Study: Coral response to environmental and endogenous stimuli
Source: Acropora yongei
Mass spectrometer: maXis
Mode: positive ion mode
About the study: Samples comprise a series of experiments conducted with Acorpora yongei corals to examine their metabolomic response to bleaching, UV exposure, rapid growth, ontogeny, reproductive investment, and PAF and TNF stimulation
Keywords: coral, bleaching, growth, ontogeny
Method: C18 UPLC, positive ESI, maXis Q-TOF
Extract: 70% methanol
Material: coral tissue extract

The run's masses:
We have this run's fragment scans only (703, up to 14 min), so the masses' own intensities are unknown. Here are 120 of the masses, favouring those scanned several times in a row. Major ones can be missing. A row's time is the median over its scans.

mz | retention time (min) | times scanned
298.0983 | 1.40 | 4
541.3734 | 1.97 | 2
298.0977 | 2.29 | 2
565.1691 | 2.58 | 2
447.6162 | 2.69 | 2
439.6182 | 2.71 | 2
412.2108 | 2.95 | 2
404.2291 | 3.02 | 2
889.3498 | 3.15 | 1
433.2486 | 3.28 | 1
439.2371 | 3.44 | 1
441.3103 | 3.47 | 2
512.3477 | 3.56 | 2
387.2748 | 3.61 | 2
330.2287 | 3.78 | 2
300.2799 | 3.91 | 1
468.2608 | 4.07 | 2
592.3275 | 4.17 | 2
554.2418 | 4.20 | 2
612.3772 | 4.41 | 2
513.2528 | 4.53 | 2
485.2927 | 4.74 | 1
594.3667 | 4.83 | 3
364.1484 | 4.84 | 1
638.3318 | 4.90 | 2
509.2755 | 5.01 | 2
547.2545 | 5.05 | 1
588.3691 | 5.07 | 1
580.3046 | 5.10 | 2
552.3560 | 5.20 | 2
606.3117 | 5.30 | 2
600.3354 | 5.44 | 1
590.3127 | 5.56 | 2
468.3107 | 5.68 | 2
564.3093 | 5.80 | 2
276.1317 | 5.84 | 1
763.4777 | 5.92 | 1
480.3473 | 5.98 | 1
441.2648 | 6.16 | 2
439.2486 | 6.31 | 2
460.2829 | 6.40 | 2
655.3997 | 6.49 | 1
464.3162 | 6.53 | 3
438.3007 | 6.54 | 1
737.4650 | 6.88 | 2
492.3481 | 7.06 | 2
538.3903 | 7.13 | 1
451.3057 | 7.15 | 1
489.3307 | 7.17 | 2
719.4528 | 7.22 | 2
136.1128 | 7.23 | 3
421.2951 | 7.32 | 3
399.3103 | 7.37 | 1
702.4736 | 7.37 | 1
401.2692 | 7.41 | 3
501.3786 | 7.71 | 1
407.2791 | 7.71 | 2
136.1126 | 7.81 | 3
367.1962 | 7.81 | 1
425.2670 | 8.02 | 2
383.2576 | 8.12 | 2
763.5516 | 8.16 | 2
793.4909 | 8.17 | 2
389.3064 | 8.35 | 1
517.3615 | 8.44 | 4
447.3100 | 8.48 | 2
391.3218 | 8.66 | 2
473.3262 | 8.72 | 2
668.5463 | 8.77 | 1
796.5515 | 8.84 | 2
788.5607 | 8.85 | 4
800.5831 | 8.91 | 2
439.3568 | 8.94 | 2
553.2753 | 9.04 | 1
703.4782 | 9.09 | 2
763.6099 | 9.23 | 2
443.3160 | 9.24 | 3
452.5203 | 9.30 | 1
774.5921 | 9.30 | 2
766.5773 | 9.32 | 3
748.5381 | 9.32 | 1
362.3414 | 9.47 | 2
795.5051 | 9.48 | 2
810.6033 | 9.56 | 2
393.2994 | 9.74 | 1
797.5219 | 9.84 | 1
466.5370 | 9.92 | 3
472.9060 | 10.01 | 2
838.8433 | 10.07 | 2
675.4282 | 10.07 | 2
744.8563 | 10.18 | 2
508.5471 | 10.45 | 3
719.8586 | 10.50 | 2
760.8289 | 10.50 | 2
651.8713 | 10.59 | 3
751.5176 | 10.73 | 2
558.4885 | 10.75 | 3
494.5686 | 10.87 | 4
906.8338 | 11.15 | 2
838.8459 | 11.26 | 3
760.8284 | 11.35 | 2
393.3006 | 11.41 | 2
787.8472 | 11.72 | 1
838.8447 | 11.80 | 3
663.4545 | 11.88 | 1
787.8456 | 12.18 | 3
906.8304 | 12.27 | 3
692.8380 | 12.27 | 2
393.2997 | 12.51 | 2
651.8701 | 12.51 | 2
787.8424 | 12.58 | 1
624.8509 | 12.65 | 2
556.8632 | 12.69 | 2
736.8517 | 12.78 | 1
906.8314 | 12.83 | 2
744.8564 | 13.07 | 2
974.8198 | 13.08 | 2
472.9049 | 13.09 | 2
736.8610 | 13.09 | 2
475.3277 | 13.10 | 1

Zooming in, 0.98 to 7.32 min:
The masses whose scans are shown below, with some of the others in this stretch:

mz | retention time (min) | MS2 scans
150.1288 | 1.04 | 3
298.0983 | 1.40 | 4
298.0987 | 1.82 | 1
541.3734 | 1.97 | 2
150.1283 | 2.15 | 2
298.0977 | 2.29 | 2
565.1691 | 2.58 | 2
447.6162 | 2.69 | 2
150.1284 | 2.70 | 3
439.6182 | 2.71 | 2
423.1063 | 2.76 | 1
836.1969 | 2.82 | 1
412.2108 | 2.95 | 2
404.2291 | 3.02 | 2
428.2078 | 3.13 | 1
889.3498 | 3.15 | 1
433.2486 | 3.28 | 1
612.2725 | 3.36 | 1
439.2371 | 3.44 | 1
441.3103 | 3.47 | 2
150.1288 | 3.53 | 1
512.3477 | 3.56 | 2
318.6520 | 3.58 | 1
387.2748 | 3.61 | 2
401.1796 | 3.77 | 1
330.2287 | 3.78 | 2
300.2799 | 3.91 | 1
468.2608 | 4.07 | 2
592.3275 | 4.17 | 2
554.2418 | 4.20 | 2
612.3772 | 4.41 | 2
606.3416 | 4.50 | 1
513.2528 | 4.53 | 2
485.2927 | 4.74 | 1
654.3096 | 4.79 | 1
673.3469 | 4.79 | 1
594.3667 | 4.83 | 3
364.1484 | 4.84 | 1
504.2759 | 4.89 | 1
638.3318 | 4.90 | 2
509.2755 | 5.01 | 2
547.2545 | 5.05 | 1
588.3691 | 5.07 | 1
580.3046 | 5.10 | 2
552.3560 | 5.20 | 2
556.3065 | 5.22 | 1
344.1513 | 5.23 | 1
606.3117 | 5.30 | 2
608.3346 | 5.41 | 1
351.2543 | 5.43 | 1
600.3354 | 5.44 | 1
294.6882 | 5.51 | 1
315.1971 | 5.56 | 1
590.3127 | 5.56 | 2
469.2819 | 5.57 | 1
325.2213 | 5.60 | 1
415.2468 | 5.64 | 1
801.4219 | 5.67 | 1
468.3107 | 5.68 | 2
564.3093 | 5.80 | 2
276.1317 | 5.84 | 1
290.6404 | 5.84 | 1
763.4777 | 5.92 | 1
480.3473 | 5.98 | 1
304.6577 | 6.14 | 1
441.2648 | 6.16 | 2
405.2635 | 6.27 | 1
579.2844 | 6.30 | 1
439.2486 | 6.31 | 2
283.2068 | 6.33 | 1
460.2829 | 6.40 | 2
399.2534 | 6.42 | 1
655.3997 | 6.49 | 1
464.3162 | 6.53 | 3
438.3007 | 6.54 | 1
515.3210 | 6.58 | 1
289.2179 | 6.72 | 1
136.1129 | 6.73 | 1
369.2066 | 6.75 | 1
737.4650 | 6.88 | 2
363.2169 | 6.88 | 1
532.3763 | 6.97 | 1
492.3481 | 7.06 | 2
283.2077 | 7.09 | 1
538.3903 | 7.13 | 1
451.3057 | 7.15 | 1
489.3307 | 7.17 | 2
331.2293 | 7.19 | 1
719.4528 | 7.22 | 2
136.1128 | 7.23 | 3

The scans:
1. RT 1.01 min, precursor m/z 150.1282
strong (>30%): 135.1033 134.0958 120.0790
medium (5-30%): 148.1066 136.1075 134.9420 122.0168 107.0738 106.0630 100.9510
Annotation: Ion formula C10H16N+; adduct and structure open. Likely class: Pyridines and derivatives. This scan alone may not settle the call.
Annotated peaks: 120.0790 C8H10N+ loss of C2H6 | 134.0958 C9H12N+ loss of CH4

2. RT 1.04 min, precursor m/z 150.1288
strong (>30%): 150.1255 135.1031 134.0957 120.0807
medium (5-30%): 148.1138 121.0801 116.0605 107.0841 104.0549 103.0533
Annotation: Ion formula probably C10H16N+. This scan alone may not settle the call.
Annotated peaks: 107.0841 C8H11+ loss of C2H5N | 120.0807 C8H10N+ loss of C2H6 | 134.0957 C9H12N+ loss of CH4

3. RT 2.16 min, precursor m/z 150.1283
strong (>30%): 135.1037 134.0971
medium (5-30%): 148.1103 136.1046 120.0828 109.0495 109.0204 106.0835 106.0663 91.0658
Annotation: Ion formula C10H16N+; adduct and structure open. Likely class: Pyridines and derivatives.
Annotated peaks: 106.0663 C7H8N+ loss of C3H8 | 134.0971 C9H12N+ loss of CH4

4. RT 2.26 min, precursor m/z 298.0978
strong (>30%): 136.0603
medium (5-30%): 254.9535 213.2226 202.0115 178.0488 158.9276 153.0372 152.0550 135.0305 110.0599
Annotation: C11H16N5O3S+; most likely C11H15N5O3S as [M+H]+. No structure assigned. This scan alone may not settle the call.
Annotated peaks: 110.0599 C6H8NO+ | 135.0305 C5H3N4O+ | 136.0603 C5H6N5+ | 152.0550 C5H6N5O+ | 153.0372 C8H9OS+ | 178.0488 C9H8NO3+

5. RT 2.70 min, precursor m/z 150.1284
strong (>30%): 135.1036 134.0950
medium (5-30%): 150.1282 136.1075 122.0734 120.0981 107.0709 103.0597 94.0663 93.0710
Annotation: Ion formula probably C10H16N+. This scan alone may not settle the call.
Annotated peaks: 93.0710 C7H9+ loss of C3H7N | 94.0663 C6H8N+ loss of C4H8 | 134.0950 C9H12N+ loss of CH4 | 150.1282 precursor

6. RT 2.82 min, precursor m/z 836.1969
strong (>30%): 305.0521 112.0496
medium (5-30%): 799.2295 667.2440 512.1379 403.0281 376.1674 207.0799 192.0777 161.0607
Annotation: Ion formula probably C29H40N7O18P2+.
Annotated peaks: 112.0496 C4H6N3O+
Chance of each structure for C29H39N7O18P2 [M+H]+: Cc1cn(C2CC(OP(=O)(O)OCC3OC(n4cc(C)c(=O)[nH]c4=O)CC3OP(=O)(O)OCC3OC(n4ccc(N)nc4=O)CC3O)C(CO)O2)c(=O)[nH]c1=O, p=0.38 | Cc1cn(C2CC(O)C(COP(=O)(O)OC3CC(n4ccc(N)nc4=O)OC3COP(=O)(O)OC3CC(n4cc(C)c(=O)[nH]c4=O)OC3CO)O2)c(=O)[nH]c1=O, p=0.04 | other, p=0.58

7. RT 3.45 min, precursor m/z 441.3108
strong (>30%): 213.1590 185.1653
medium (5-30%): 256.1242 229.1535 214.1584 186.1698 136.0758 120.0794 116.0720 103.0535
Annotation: C22H41N4O5+; most likely C22H40N4O5 as [M+H]+. No structure assigned. This scan alone may not settle the call.
Annotated peaks: 103.0535 C8H7+ | 116.0720 C5H10NO2+ | 120.0794 C8H10N+ | 136.0758 C8H10NO+ | 185.1653 C10H21N2O+ | 213.1590 C11H21N2O2+ | 214.1584 C15H20N+ | 229.1535 C11H21N2O3+

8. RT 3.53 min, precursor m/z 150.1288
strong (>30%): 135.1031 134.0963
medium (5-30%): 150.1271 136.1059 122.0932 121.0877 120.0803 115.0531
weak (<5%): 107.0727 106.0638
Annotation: Ion formula C10H16N+; adduct and structure open. Likely class: Pyridines and derivatives.
Annotated peaks: 106.0638 C7H8N+ loss of C3H8 | 120.0803 C8H10N+ loss of C2H6 | 134.0963 C9H12N+ loss of CH4 | 150.1271 precursor

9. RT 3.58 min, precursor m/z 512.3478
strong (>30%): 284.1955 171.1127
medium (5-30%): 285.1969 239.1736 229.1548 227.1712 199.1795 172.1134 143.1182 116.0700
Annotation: C25H46N5O6+; most likely C25H45N5O6 as [M+H]+. No structure assigned. This scan alone may not settle the call.
Annotated peaks: 116.0700 C5H10NO2+ | 143.1182 C7H15N2O+ | 171.1127 C8H15N2O2+ | 199.1795 C11H23N2O+ | 229.1548 C11H21N2O3+

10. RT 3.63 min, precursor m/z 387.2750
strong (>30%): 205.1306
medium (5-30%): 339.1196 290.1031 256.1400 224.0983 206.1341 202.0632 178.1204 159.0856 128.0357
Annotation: Ion formula C20H36N4NaO2+; adduct and structure open. This scan alone may not settle the call.
Annotated peaks: 178.1204 C9H17NNaO+ | 205.1306 C10H18N2NaO+ | 256.1400 C13H19N3NaO+

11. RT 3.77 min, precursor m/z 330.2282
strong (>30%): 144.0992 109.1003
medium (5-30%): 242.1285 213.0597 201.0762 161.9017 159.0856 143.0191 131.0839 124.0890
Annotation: Ion formula probably C17H32NO5+. Some main peaks are unassigned, so the spectrum may be mixed.

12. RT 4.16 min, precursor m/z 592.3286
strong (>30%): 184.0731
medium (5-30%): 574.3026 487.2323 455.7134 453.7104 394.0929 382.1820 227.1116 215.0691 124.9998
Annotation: Ion formula probably C28H51NO10P+.
Annotated peaks: 124.9998 C2H6O4P+ | 184.0731 C5H15NO4P+ | 227.1116 C8H19O7+ | 394.0929 C14H21NO10P+
Chance of each structure for C28H50NO10P [M+H]+: 2-(prostaglandin H2)-glycero-3-phosphocholine, CCCCCC(O)C=CC1C2CC(OO2)C1CC=CCCCC(=O)OC(CO)COP(=O)([O-])OCC[N+](C)(C)C, p=0.32 | 2-(prostaglandin E2)-glycero-3-phosphocholine, CCCCCC(O)C=CC1C(O)CC(=O)C1CC=CCCCC(=O)OC(CO)COP(=O)([O-])OCC[N+](C)(C)C, p=0.18 | other, p=0.50

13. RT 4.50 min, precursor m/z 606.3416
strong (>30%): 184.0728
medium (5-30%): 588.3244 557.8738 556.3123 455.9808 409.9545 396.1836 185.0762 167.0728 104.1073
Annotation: Ion formula probably C29H53NO10P+.
Annotated peaks: 104.1073 C5H14NO+ | 184.0728 C5H15NO4P+ | 588.3244 C29H51NO9P+ loss of H2O

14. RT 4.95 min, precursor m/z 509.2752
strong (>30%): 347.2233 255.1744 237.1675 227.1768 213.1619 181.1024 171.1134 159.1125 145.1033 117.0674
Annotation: Ion formula probably C27H41O9+. This scan alone may not settle the call. Some main peaks are unassigned, so the spectrum may be mixed.

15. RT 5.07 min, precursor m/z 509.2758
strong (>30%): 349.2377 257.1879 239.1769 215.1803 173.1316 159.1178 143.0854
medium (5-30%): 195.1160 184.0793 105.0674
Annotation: Ion formula probably C27H41O9+.
Annotated peaks: 143.0854 C11H11+ | 159.1178 C12H15+ | 173.1316 C13H17+ | 195.1160 C15H15+ | 215.1803 C16H23+ | 239.1769 C18H23+ | 257.1879 C18H25O+ | 349.2377 C21H33O4+

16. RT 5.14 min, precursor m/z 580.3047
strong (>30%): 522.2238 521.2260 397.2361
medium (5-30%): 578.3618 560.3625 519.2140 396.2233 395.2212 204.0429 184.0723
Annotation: Ion formula probably C28H48NNaO8P+. This ion alone may not settle the call.
Annotated peaks: 396.2233 C19H36NNaO4P+ | 521.2260 C25H39NaO8P+ loss of C3H9N | 522.2238 C24H38NNaO8P+ loss of C4H10

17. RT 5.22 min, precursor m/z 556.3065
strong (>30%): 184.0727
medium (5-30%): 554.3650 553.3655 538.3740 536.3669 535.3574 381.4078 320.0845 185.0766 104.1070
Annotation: Ion formula probably C26H48NNaO8P+. This ion alone may not settle the call.
Annotated peaks: 104.1070 C5H14NO+ | 320.0845 C10H20NNaO7P+

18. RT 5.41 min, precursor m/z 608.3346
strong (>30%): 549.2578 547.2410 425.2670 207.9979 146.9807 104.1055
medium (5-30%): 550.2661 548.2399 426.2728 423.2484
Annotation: Ion formula probably C30H52NNaO8P+.
Annotated peaks: 104.1055 C5H14NO+ | 146.9807 C2H5NaO4P+ | 207.9979 C3H8NNaO6P+ | 549.2578 C27H43NaO8P+ loss of C3H9N

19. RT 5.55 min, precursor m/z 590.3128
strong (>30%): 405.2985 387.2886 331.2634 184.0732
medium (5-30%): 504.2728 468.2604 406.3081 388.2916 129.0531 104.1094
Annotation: Tentatively the lipid PS 22:3 (C28H48NO10P, [M+H]+).
Annotated peaks: 129.0531 C6H9O3+ | 184.0732 C5H15NO4P+ | 331.2634 C22H35O2+ | 387.2886 C25H39O3+ | 405.2985 C25H41O4+ | 406.3081 C21H45NO4P+ | 504.2728 C24H43NO8P+ loss of C4H6O2

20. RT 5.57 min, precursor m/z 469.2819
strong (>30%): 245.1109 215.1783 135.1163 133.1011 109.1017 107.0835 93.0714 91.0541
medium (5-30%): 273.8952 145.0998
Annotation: Ion formula probably C25H41O8+. Some main peaks are unassigned, so the spectrum may be mixed.

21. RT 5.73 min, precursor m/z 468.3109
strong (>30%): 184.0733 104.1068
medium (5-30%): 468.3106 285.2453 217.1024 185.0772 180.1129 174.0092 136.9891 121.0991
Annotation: Ion formula probably C22H47NO7P+. Likely class: Glycerophospholipids.
Annotated peaks: 104.1068 C5H14NO+ | 184.0733 C5H15NO4P+ | 468.3106 precursor

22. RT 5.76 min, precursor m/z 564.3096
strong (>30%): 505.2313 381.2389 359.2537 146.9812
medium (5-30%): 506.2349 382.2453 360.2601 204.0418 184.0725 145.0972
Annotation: Likely the lipid LPC 20:5 (C28H48NO7P, [M+Na]+).
Annotated peaks: 146.9812 C2H5NaO4P+ | 360.2601 C17H40NNaO3P+ | 382.2453 C19H38NNaO3P+ | 505.2313 C25H39NaO7P+ loss of C3H9N

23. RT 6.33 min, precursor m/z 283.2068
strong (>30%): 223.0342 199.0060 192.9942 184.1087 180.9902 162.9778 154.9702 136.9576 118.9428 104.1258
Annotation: Ion formula probably C20H27O+. This ion alone may not settle the call. Some main peaks are unassigned, so the spectrum may be mixed.

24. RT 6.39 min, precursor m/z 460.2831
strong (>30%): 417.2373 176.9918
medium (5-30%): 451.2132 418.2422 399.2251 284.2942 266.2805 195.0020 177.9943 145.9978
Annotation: C21H44NNaO6P+; most likely C21H44NO6P as [M+Na]+. No structure assigned. This scan alone may not settle the call.
Annotated peaks: 145.9978 C2H6NNaO3P+ | 176.9918 C3H7NaO5P+ | 195.0020 C3H9NaO6P+ | 284.2942 C18H38NO+ | 399.2251 C19H37NaO5P+ loss of C2H7NO | 417.2373 C19H39NaO6P+ loss of C2H5N

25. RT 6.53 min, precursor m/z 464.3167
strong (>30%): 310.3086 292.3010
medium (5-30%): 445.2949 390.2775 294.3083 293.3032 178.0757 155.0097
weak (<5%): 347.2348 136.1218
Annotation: Ion formula probably C23H47NO6P+. This scan alone may not settle the call.
Annotated peaks: 155.0097 C3H8O5P+ | 292.3010 C20H38N+ | 310.3086 C20H40NO+ | 347.2348 C18H36O4P+ | 390.2775 C20H41NO4P+ loss of C3H6O2

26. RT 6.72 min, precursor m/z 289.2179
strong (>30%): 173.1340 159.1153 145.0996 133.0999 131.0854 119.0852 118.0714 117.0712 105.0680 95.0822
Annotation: Ion formula C19H29O2+; adduct and structure open.
Annotated peaks: 105.0680 C8H9+ | 117.0712 C9H9+ | 119.0852 C9H11+ | 131.0854 C10H11+ | 133.0999 C10H13+ | 145.0996 C11H13+ | 159.1153 C12H15+ | 173.1340 C13H17+
Chance of each structure for C19H28O2 [M+H]+: boldenone-m, CC12C=CC(=O)CC1CCC1C2CCC2(C)C(O)CCC12, p=0.06 | Normethandrone, CC1(O)CCC2C3CCC4=CC(=O)CCC4C3CCC21C, p=0.04 | Benorterone, CC12CCC(=O)C=C1CC1C2CCC2(C)C1CCC2(C)O, p=0.04 | other, p=0.86

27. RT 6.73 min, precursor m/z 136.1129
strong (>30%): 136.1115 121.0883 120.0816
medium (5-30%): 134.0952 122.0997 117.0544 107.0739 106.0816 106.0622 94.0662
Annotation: Ion formula C9H14N+; adduct and structure open.
Annotated peaks: 94.0662 C6H8N+ loss of C3H6 | 120.0816 C8H10N+ loss of CH4 | 136.1115 precursor

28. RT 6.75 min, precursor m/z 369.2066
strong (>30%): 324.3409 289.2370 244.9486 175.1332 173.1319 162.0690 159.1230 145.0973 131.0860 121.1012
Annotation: Ion formula probably C23H29O4+. Some main peaks are unassigned, so the spectrum may be mixed.

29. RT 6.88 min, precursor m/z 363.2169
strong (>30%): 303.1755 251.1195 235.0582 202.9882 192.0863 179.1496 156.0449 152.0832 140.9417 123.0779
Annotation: Ion formula probably C19H32NaO5+. This ion alone may not settle the call. Some main peaks are unassigned, so the spectrum may be mixed.

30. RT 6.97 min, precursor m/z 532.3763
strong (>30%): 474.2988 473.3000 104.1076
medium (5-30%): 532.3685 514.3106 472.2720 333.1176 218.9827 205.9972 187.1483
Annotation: Tentatively the lipid LPC O-18:0 (C26H56NO6P, [M+Na]+).
Annotated peaks: 104.1076 C5H14NO+ | 187.1483 C14H19+ | 473.3000 C23H47NaO6P+ loss of C3H9N | 474.2988 C22H46NNaO6P+ loss of C4H10 | 532.3685 precursor

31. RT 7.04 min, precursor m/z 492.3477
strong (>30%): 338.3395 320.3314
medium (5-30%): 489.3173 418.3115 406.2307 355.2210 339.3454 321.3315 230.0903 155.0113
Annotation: Likely the lipid LPE O-20:2 (C25H50NO6P, [M+H]+).
Annotated peaks: 320.3314 C22H42N+ | 338.3395 C22H44NO+ | 355.2210 C16H36O6P+ | 406.2307 C19H37NO6P+ loss of C6H14

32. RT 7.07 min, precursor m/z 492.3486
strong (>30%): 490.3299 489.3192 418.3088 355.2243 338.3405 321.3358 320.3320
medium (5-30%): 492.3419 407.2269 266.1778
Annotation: Ion formula probably C25H51NO6P+. This scan alone may not settle the call.
Annotated peaks: 266.1778 C15H24NO3+ | 320.3320 C22H42N+ | 338.3405 C22H44NO+ | 355.2243 C16H36O6P+ | 418.3088 C22H45NO4P+ loss of C3H6O2 | 492.3419 precursor

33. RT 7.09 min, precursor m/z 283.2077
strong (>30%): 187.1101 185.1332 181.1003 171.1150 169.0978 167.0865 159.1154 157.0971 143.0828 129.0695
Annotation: Ion formula C20H27O+; adduct and structure open.
Annotated peaks: 129.0695 C10H9+ | 159.1154 C12H15+ | 167.0865 C13H11+ | 171.1150 C13H15+ | 181.1003 C14H13+ | 185.1332 C14H17+ loss of C6H10O | 187.1101 C13H15O+ loss of C7H12

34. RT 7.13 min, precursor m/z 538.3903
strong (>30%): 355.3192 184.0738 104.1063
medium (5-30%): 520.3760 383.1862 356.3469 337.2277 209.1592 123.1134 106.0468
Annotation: Tentatively the lipid LPC 19:0 (C27H56NO7P, [M+H]+).
Annotated peaks: 104.1063 C5H14NO+ | 355.3192 C22H43O3+ | 520.3760 C27H55NO6P+ loss of H2O

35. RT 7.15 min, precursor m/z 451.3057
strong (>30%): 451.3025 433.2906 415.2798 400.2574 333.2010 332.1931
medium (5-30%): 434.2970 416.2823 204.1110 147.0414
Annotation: C24H44NaO6+; most likely C24H44O6 as [M+Na]+. No structure assigned.
Annotated peaks: 147.0414 C7H8NaO2+ | 333.2010 C18H30NaO4+ | 433.2906 C24H42NaO5+ loss of H2O | 451.3025 precursor

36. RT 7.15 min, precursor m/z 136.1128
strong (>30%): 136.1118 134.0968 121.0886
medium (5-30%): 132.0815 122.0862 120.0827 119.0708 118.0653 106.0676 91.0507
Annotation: Ion formula C9H14N+; adduct and structure open.

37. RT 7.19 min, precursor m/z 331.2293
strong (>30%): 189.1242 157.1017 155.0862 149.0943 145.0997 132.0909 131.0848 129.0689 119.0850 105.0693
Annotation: Ion formula probably C21H31O3+.
Annotated peaks: 105.0693 C8H9+ | 119.0850 C9H11+ | 129.0689 C10H9+ | 131.0848 C10H11+ | 145.0997 C11H13+ | 149.0943 C10H13O+ | 155.0862 C12H11+ | 157.1017 C12H13+

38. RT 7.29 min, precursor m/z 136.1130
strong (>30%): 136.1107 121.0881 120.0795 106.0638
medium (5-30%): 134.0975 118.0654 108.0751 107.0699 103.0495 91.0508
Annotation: Ion formula probably C9H14N+. This scan alone may not settle the call.
Annotated peaks: 106.0638 C7H8N+ loss of C2H6 | 120.0795 C8H10N+ loss of CH4 | 136.1107 precursor

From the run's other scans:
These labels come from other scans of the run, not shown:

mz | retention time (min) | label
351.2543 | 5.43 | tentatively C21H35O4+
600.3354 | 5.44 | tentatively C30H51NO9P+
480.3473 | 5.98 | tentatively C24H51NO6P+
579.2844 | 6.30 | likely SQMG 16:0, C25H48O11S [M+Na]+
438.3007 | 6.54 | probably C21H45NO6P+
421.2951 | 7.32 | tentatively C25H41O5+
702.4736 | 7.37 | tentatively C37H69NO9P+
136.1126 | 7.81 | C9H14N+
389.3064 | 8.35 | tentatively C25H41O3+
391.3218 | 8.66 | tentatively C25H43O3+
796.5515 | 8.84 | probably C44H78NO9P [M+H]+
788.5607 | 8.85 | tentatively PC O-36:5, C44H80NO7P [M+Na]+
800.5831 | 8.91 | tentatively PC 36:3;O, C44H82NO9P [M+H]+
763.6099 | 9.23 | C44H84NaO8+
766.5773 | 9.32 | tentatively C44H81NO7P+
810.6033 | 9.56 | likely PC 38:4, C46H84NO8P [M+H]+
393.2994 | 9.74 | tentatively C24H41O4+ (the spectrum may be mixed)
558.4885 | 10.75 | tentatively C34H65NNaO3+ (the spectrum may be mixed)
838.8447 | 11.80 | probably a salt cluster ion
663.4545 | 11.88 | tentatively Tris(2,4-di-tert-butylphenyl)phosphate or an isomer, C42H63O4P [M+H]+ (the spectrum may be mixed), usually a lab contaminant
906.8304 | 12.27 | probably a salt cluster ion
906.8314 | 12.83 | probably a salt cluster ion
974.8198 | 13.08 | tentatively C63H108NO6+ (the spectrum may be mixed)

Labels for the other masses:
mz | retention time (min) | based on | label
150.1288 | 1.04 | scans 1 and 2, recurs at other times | probably C10H16N+ (perhaps background, or a peak's tail)
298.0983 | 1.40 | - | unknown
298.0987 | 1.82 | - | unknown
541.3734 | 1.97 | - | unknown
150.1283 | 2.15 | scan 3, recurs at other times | C10H16N+ (perhaps background, or a peak's tail)
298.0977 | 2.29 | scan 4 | probably C11H15N5O3S [M+H]+
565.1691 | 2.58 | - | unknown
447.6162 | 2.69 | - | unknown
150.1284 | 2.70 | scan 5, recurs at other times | tentatively C10H16N+ (perhaps background, or a peak's tail)
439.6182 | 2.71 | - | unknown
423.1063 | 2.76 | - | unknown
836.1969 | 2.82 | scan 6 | tentatively C29H40N7O18P2+
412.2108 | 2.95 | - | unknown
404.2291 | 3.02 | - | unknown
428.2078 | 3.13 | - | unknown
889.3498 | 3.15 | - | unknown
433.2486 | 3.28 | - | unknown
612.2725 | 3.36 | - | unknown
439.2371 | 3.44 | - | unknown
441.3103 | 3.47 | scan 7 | probably C22H40N4O5 [M+H]+
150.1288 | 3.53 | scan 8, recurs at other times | C10H16N+ (perhaps background, or a peak's tail)
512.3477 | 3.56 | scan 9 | probably C25H45N5O6 [M+H]+
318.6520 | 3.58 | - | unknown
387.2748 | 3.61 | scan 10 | probably C20H36N4NaO2+
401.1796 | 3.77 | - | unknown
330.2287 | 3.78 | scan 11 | tentatively C17H32NO5+ (the spectrum may be mixed)
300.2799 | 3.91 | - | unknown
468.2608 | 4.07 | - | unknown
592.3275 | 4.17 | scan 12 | tentatively C28H51NO10P+
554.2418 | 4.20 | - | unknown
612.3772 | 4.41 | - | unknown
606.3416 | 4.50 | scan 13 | tentatively C29H53NO10P+
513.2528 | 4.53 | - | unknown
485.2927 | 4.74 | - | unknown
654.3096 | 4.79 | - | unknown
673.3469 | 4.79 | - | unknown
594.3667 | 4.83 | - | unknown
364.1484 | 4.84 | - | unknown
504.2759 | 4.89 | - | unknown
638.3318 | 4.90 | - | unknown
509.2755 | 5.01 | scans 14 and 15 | tentatively C27H41O9+ (the spectrum may be mixed)
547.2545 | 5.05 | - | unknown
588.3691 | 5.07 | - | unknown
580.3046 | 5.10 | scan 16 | tentatively C28H48NNaO8P+
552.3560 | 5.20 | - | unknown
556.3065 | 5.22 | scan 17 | tentatively C26H48NNaO8P+
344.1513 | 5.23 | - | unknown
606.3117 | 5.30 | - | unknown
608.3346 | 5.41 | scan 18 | tentatively C30H52NNaO8P+
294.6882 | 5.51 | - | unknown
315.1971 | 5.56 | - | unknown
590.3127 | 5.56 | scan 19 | tentatively PS 22:3, C28H48NO10P [M+H]+
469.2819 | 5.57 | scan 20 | tentatively C25H41O8+ (the spectrum may be mixed)
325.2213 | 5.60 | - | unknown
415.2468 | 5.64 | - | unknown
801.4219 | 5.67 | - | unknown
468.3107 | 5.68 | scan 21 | tentatively C22H47NO7P+
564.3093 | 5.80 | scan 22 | likely LPC 20:5, C28H48NO7P [M+Na]+
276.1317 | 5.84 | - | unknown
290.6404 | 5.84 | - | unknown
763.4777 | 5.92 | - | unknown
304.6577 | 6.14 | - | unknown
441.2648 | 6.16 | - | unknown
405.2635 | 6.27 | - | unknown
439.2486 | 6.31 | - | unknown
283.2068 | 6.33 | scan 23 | tentatively C20H27O+ (the spectrum may be mixed)
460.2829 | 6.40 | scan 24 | probably C21H44NO6P [M+Na]+
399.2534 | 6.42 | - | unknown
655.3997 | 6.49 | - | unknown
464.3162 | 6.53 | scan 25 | tentatively C23H47NO6P+
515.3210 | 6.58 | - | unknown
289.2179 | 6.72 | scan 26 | C19H29O2+
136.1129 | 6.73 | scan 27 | C9H14N+
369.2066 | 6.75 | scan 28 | tentatively C23H29O4+ (the spectrum may be mixed)
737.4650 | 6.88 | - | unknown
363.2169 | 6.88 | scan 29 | tentatively C19H32NaO5+ (the spectrum may be mixed)
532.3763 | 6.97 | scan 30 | tentatively LPC O-18:0, C26H56NO6P [M+Na]+
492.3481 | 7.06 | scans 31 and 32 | likely LPE O-20:2, C25H50NO6P [M+H]+
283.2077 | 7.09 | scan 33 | C20H27O+
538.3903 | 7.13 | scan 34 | tentatively LPC 19:0, C27H56NO7P [M+H]+
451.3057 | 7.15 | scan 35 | probably C24H44O6 [M+Na]+
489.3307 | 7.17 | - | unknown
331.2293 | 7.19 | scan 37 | tentatively C21H31O3+
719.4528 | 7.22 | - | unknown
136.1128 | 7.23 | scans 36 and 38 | probably C9H14N+
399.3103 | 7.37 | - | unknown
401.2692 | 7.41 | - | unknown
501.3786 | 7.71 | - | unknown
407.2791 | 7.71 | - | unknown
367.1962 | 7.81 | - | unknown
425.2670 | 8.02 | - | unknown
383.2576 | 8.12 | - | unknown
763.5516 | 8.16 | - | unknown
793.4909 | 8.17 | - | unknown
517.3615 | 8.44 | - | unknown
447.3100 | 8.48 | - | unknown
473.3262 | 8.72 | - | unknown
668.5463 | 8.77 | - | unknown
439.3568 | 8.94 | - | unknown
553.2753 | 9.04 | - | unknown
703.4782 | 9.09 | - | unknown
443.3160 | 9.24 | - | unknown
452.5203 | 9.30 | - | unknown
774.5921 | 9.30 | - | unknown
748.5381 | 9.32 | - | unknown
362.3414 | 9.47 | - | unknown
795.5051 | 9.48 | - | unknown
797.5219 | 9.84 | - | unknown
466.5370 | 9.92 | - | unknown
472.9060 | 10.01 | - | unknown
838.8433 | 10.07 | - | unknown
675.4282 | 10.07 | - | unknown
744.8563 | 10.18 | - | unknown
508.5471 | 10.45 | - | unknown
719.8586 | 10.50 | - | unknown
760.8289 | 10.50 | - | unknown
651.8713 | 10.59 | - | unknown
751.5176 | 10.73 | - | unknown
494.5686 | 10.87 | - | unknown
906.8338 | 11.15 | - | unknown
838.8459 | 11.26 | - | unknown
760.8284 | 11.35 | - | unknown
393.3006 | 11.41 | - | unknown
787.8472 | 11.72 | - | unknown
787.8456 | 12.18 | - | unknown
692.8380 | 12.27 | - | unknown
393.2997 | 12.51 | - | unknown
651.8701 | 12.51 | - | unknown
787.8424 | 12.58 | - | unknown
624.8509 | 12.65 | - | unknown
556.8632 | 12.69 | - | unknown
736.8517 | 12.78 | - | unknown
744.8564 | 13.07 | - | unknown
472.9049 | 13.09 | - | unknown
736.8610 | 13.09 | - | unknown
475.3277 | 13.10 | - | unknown